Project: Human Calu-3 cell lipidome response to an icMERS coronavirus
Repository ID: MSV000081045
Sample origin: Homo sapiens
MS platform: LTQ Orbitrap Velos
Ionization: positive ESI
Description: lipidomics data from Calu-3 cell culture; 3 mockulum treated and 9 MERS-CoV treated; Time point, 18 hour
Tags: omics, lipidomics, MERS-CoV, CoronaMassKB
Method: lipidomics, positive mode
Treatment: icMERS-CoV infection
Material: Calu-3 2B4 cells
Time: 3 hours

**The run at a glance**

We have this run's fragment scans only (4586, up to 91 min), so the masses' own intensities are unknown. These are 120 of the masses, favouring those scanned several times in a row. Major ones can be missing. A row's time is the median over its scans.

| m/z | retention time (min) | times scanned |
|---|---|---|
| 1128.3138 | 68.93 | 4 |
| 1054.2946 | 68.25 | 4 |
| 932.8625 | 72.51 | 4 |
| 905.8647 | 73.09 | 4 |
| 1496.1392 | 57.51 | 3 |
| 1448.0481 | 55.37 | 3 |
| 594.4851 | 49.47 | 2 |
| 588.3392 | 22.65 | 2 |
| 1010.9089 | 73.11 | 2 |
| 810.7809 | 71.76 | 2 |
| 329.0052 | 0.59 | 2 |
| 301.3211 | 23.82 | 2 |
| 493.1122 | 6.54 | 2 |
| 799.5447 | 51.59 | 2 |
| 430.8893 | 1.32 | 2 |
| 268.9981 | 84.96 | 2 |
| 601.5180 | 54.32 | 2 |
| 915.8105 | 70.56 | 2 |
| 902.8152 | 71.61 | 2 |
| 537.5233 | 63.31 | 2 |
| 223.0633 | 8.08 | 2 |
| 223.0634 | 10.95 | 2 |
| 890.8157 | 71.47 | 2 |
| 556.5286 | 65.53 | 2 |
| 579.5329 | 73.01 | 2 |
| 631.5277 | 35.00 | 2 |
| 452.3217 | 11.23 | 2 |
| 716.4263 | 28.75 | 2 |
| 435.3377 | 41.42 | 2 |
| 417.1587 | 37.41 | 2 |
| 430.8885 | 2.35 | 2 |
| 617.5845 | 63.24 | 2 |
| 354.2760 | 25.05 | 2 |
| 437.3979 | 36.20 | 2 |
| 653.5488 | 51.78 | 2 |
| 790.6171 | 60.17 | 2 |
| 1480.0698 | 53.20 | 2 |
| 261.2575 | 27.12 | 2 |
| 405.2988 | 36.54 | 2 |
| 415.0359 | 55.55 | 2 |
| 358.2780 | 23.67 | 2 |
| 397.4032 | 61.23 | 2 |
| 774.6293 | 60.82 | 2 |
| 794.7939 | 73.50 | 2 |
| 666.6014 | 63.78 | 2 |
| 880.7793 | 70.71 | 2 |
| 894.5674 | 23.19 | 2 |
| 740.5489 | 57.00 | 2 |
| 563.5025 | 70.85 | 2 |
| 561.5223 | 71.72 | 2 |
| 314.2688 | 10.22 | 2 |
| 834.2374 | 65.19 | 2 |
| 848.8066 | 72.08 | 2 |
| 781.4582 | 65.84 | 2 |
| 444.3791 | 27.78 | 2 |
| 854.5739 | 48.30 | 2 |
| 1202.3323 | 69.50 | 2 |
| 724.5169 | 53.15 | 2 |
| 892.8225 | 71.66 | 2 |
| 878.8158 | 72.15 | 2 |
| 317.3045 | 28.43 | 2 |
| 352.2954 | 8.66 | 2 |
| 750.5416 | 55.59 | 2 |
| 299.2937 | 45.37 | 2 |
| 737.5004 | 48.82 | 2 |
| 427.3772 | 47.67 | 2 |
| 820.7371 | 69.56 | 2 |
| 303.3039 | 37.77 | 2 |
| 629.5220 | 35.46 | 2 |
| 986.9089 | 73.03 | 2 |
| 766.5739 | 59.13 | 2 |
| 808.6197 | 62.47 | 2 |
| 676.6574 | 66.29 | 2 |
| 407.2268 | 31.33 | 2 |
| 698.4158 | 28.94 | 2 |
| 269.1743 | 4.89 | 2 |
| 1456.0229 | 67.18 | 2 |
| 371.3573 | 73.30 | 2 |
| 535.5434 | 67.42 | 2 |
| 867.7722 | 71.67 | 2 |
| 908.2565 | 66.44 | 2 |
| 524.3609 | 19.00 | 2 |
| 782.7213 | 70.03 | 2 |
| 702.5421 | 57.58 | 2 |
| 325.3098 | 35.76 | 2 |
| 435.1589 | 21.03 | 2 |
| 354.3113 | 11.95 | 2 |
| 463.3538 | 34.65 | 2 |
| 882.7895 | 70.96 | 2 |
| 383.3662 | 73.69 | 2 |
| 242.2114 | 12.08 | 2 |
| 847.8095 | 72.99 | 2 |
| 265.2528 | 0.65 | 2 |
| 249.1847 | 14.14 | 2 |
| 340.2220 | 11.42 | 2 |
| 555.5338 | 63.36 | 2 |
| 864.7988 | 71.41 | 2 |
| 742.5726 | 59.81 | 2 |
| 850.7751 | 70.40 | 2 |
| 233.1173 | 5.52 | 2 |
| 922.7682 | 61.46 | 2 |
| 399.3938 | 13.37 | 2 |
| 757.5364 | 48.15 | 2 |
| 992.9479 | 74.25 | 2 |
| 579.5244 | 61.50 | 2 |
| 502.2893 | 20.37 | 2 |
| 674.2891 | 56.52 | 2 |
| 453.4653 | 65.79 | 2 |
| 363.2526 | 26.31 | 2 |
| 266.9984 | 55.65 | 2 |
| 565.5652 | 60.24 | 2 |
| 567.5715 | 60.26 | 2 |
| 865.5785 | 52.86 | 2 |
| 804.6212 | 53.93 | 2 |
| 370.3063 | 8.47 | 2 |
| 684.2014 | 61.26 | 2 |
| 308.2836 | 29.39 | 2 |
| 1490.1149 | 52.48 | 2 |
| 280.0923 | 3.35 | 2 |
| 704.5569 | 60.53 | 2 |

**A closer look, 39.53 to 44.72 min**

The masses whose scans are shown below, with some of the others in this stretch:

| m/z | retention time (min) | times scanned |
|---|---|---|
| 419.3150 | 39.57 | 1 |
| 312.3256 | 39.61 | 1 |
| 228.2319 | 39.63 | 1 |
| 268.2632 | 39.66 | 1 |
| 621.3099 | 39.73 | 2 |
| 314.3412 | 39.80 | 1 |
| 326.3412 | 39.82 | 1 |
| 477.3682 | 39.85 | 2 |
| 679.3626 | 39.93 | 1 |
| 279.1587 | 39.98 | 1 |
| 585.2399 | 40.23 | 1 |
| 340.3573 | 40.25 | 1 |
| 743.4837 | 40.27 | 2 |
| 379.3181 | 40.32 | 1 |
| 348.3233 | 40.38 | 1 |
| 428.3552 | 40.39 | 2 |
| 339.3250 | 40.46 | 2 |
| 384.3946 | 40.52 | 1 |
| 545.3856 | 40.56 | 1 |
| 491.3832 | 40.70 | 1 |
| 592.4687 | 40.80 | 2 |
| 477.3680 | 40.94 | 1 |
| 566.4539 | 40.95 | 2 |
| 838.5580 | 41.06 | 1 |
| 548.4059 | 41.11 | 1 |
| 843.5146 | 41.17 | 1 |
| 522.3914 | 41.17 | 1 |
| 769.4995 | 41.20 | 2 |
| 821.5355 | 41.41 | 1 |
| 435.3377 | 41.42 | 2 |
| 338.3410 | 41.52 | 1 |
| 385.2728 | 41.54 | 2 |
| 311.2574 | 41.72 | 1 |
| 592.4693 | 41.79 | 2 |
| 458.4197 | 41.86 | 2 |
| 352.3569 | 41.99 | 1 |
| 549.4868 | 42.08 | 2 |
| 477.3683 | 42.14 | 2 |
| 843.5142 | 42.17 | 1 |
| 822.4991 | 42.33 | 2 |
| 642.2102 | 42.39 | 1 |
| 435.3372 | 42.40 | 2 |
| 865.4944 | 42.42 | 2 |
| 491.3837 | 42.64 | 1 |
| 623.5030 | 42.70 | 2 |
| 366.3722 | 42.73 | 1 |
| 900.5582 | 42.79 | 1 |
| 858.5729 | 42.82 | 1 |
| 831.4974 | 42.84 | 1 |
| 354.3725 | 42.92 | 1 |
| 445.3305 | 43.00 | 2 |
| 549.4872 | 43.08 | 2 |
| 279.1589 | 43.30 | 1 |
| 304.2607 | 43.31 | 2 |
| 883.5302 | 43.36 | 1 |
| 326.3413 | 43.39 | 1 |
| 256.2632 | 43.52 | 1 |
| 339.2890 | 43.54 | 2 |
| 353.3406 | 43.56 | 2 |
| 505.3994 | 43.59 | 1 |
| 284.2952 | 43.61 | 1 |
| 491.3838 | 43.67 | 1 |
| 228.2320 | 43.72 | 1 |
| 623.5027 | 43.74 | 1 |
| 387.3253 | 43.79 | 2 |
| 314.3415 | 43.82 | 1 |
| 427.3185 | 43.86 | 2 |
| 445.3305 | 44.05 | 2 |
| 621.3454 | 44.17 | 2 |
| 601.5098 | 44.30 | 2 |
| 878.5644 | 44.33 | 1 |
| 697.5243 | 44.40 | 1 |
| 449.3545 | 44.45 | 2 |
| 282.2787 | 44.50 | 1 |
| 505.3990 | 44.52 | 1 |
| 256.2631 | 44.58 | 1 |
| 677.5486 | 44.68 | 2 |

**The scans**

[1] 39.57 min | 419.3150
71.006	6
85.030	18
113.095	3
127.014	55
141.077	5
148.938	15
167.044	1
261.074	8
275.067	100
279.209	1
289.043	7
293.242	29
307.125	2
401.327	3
Best ion formula, uncertain: C26H43O4+. This scan alone may not settle the call. Much of the strong signal is not assigned to this ion.

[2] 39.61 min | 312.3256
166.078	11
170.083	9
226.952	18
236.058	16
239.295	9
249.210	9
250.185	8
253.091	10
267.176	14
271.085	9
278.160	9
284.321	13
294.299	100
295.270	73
Best ion formula, uncertain: C20H42NO+. This scan alone may not settle the call.

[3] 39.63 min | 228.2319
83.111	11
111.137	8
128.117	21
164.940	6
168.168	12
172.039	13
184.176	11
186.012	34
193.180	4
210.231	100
Best ion formula, uncertain: C14H30NO+. This scan alone may not settle the call. Much of the strong signal is not assigned to this ion.

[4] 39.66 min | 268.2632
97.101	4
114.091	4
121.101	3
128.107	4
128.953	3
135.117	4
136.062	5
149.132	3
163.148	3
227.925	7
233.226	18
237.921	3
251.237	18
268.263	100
Tentatively the lipid FA 17:1 amide (C17H33NO, [M+H]+). (p = 0.59).
Annotated peaks: 97.101: C7H13+; 114.091: C6H12NO+; 121.101: C9H13+; 128.107: C7H14NO+; 135.117: C10H15+; 233.226: C17H29+ loss of H2O + NH3; 251.237: C17H31O+ loss of NH3; 268.263: C17H34NO+ precursor

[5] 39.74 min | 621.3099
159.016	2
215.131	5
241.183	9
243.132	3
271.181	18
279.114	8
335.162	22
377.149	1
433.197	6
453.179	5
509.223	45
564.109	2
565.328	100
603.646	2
The ion is C33H51O7P2+. This scan alone may not settle the call.

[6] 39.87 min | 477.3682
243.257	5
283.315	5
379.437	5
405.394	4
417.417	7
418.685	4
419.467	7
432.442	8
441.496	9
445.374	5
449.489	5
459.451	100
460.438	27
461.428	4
Best ion formula, uncertain: C28H49N2O4+. This scan alone may not settle the call. Much of the strong signal is not assigned to this ion.

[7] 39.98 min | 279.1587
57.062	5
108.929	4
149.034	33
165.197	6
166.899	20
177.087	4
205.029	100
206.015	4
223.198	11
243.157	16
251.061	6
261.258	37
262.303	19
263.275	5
The ion is C16H23O4+. This scan alone may not settle the call. Much of the strong signal is not assigned to this ion.

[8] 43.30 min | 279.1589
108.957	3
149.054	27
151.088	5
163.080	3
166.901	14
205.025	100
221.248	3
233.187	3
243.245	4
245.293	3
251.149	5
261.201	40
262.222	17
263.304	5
The ion is C16H23O4+. This scan alone may not settle the call. Much of the strong signal is not assigned to this ion.

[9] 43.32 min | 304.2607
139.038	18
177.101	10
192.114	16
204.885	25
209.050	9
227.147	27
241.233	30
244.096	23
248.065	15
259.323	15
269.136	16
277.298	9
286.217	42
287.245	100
The ion is C18H35NNaO+. Another ion of the same compound would help confirm this. Much of the strong signal is not assigned to this ion.

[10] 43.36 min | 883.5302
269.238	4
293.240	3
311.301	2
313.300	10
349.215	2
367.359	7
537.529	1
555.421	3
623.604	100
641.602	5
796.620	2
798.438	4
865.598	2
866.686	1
The ion is C47H80O13P+. This scan alone may not settle the call. Much of the strong signal is not assigned to this ion.

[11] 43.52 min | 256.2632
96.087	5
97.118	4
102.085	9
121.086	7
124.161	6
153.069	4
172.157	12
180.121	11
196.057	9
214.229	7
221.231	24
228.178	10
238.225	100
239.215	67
Best ion formula, uncertain: C16H34NO+. Much of the strong signal is not assigned to this ion.

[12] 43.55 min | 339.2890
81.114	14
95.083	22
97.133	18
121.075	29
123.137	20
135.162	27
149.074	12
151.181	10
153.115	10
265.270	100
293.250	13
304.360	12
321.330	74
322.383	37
The ion is C21H39O3+. This scan alone may not settle the call. Much of the strong signal is not assigned to this ion.

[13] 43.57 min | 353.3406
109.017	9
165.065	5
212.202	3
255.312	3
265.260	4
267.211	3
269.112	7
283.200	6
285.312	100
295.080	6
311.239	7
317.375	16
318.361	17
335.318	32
The ion is C23H45O2+. This scan alone may not settle the call. Much of the strong signal is not assigned to this ion.

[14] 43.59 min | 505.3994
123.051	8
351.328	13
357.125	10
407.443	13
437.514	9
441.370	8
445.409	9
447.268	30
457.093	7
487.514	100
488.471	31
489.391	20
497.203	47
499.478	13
The ion is C30H53N2O4+. This scan alone may not settle the call. Much of the strong signal is not assigned to this ion.

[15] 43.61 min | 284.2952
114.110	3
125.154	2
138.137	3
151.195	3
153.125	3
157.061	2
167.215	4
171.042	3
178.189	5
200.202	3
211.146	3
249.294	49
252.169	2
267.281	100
Best ion formula, uncertain: C18H38NO+. This scan alone may not settle the call. Much of the strong signal is not assigned to this ion.

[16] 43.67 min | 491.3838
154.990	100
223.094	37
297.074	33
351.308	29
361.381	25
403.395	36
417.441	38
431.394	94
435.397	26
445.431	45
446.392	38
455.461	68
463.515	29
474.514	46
Best ion formula, uncertain: C29H51N2O4+. This scan alone may not settle the call. Much of the strong signal is not assigned to this ion.

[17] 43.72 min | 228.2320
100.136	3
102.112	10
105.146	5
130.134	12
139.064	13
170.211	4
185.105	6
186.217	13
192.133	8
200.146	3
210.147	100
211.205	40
The ion is C14H30NO+. This scan alone may not settle the call. Much of the strong signal is not assigned to this ion.

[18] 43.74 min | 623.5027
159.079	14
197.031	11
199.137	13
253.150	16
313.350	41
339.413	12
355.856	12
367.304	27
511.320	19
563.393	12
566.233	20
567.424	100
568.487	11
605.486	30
Best ion formula, uncertain: C41H67O4+. This scan alone may not settle the call. Much of the strong signal is not assigned to this ion.

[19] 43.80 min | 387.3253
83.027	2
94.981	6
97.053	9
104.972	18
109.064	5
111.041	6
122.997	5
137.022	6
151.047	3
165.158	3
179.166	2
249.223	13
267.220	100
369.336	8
The ion is C26H43O2+. This scan alone may not settle the call. Much of the strong signal is not assigned to this ion.

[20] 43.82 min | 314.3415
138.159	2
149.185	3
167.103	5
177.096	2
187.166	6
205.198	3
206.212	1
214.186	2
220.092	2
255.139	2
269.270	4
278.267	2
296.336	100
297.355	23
The ion is C20H44NO+. This scan alone may not settle the call. Much of the strong signal is not assigned to this ion.

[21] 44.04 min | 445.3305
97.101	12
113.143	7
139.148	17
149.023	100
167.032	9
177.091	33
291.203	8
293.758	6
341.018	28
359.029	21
Likely formula C28H44O4 ([M+H]+, ion C28H45O4+). (p = 0.81).
Annotated peaks: 97.101: C7H13+; 139.148: C10H19+; 149.023: C8H5O3+; 177.091: C11H13O2+
Ranked candidates for C28H44O4 [M+H]+: CCCCCCC=CCCOC(=O)c1ccccc1C(=O)OCCCCCCCCCC (in silico) 11%; none of these 89%

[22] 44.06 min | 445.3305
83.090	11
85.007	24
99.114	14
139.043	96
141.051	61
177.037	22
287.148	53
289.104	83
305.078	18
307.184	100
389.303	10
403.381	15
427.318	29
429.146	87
Best ion formula, uncertain: C28H45O4+. This scan alone may not settle the call. Much of the strong signal is not assigned to this ion.

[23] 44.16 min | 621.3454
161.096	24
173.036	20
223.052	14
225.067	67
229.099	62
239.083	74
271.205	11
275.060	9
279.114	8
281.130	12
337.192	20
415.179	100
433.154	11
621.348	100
Tentative formulas, best first: C34H55O6P2+, score 0.63. The first would be C34H54O6P2 as [M+H]+. If C34H55O6P2+: assigned ions: 415.179 C20H33O5P2+, 337.192 C19H30O3P+, 281.130 C15H22O3P+, 279.114 C15H20O3P+, 275.060 C11H17O4P2+, 271.205 C19H27O+, 239.083 C12H16O3P+, 229.099 C11H18O3P+, 225.067 C11H14O3P+, 223.052 C11H12O3P+, 173.036 C7H10O3P+, 161.096 C11H13O+.

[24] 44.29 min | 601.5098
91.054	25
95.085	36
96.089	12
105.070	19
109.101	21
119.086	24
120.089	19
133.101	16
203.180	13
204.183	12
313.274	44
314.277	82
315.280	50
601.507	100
Small ions: 133.101 C10H13+, 119.086 C9H11+, 109.101 C8H13+, 105.070 C8H9+, 95.085 C7H11+, 91.054 C7H7+.

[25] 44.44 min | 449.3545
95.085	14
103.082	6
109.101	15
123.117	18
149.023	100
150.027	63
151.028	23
Small ions: 123.117 C9H15+, 109.101 C8H13+, 95.085 C7H11+.

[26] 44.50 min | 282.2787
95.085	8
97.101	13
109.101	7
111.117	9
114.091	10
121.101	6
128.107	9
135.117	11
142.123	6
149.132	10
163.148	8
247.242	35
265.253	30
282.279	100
Tentatively the lipid FA 18:1 amide (C18H35NO, [M+H]+). (p = 0.61).
Annotated peaks: 95.085: C7H11+; 97.101: C7H13+; 109.101: C8H13+; 111.117: C8H15+; 114.091: C6H12NO+; 121.101: C9H13+; 128.107: C7H14NO+; 135.117: C10H15+; 142.123: C8H16NO+; 149.132: C11H17+; 247.242: C18H31+ loss of H2O + NH3; 265.253: C18H33O+ loss of NH3; 282.279: C18H36NO+ precursor

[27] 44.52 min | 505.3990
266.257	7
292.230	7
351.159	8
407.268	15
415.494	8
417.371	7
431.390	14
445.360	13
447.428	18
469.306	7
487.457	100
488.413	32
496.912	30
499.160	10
Best ion formula, uncertain: C30H53N2O4+. This scan alone may not settle the call.

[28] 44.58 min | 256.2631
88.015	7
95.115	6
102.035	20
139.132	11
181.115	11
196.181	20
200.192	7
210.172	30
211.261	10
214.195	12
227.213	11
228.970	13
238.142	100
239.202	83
Best ion formula, uncertain: C16H34NO+. Much of the strong signal is not assigned to this ion.

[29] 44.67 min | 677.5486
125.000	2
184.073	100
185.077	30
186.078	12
Reads as inorganic or metal-containing ion. This scan alone may not settle the call. (p = 0.78)

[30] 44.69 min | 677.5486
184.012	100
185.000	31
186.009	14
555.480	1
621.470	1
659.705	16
Reads as inorganic or metal-containing ion. This scan alone may not settle the call. (p = 0.78)

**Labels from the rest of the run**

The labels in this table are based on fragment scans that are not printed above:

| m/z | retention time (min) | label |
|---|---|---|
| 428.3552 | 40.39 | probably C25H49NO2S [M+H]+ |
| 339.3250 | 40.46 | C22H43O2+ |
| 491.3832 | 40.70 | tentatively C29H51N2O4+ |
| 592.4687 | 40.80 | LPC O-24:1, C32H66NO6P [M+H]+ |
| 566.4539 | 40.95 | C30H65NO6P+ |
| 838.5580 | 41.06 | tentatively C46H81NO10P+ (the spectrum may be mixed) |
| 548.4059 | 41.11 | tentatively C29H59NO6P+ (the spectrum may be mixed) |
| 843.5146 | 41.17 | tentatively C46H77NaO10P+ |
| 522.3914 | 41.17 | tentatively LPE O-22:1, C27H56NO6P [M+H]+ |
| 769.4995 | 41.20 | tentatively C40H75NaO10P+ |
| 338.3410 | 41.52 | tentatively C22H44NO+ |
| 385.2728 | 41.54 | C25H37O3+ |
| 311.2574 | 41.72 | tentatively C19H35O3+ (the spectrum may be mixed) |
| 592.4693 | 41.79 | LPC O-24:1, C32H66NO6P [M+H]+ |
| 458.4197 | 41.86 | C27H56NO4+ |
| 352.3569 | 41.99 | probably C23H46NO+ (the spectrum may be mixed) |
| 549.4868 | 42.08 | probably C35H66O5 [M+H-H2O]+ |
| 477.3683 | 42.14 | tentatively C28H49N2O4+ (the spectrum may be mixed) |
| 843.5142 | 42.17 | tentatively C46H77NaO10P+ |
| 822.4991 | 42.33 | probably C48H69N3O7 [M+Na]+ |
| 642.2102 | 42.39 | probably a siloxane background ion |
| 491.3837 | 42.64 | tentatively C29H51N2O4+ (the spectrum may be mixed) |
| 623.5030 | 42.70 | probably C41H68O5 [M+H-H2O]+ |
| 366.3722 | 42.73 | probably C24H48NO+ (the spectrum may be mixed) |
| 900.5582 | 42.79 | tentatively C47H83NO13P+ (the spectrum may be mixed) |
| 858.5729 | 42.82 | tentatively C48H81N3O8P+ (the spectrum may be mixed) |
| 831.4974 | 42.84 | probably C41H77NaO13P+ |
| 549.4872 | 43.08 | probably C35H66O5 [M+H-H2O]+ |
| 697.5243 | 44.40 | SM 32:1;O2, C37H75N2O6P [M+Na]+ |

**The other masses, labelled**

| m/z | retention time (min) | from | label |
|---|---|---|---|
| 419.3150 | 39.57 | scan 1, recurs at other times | tentatively C26H43O4+ (the spectrum may be mixed) (perhaps background, or a peak's tail) |
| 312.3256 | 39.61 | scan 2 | tentatively C20H42NO+ |
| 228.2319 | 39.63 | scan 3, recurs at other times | tentatively C14H30NO+ (the spectrum may be mixed) (perhaps background, or a peak's tail) |
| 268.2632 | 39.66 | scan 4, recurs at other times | tentatively FA 17:1 amide, C17H33NO [M+H]+, usually a lab contaminant (perhaps background, or a peak's tail) |
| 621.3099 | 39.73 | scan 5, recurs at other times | probably C33H51O7P2+ (perhaps background, or a peak's tail) |
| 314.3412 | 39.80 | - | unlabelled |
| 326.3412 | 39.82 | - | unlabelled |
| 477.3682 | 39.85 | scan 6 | tentatively C28H49N2O4+ (the spectrum may be mixed) |
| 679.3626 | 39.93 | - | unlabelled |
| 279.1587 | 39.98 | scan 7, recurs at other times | probably C16H23O4+ (the spectrum may be mixed) (perhaps background, or a peak's tail) |
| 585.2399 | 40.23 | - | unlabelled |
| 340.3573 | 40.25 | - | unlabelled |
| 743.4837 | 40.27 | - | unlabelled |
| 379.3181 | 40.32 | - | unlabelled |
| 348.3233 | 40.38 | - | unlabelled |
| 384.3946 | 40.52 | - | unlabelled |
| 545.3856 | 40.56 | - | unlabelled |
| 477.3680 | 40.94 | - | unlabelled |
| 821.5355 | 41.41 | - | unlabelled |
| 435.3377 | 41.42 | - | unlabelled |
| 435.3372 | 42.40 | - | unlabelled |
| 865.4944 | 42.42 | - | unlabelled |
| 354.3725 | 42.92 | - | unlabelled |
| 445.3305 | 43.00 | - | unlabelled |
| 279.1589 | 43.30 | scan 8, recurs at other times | probably C16H23O4+ (the spectrum may be mixed) (perhaps background, or a peak's tail) |
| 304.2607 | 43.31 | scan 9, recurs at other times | probably C18H35NNaO+ (the spectrum may be mixed) (perhaps background, or a peak's tail) |
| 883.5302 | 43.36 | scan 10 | probably C47H80O13P+ (the spectrum may be mixed) |
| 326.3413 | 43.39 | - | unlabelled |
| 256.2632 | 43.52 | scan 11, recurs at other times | tentatively C16H34NO+ (the spectrum may be mixed) (perhaps background, or a peak's tail) |
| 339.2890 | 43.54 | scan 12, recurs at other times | probably C21H39O3+ (the spectrum may be mixed) (perhaps background, or a peak's tail) |
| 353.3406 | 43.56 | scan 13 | probably C23H45O2+ (the spectrum may be mixed) |
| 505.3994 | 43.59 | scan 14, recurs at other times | probably C30H53N2O4+ (the spectrum may be mixed) (perhaps background, or a peak's tail) |
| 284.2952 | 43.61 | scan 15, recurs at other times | tentatively C18H38NO+ (the spectrum may be mixed) (perhaps background, or a peak's tail) |
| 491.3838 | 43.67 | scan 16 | tentatively C29H51N2O4+ (the spectrum may be mixed) |
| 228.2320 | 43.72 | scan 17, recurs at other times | probably C14H30NO+ (the spectrum may be mixed) (perhaps background, or a peak's tail) |
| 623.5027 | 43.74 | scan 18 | tentatively C41H67O4+ (the spectrum may be mixed) |
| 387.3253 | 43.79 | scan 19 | probably C26H43O2+ (the spectrum may be mixed) |
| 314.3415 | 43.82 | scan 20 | probably C20H44NO+ (the spectrum may be mixed) |
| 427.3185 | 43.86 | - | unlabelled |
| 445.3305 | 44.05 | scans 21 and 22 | probably C28H44O4 [M+H]+ |
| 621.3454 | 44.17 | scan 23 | unlabelled |
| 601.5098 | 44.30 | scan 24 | unlabelled |
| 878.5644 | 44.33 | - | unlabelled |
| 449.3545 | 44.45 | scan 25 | unlabelled |
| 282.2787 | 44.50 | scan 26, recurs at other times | tentatively FA 18:1 amide, C18H35NO [M+H]+, usually a lab contaminant (perhaps background, or a peak's tail) |
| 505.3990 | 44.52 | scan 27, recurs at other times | tentatively C30H53N2O4+ (perhaps background, or a peak's tail) |
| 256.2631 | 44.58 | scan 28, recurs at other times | tentatively C16H34NO+ (the spectrum may be mixed) (perhaps background, or a peak's tail) |
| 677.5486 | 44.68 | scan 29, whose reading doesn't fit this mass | unlabelled |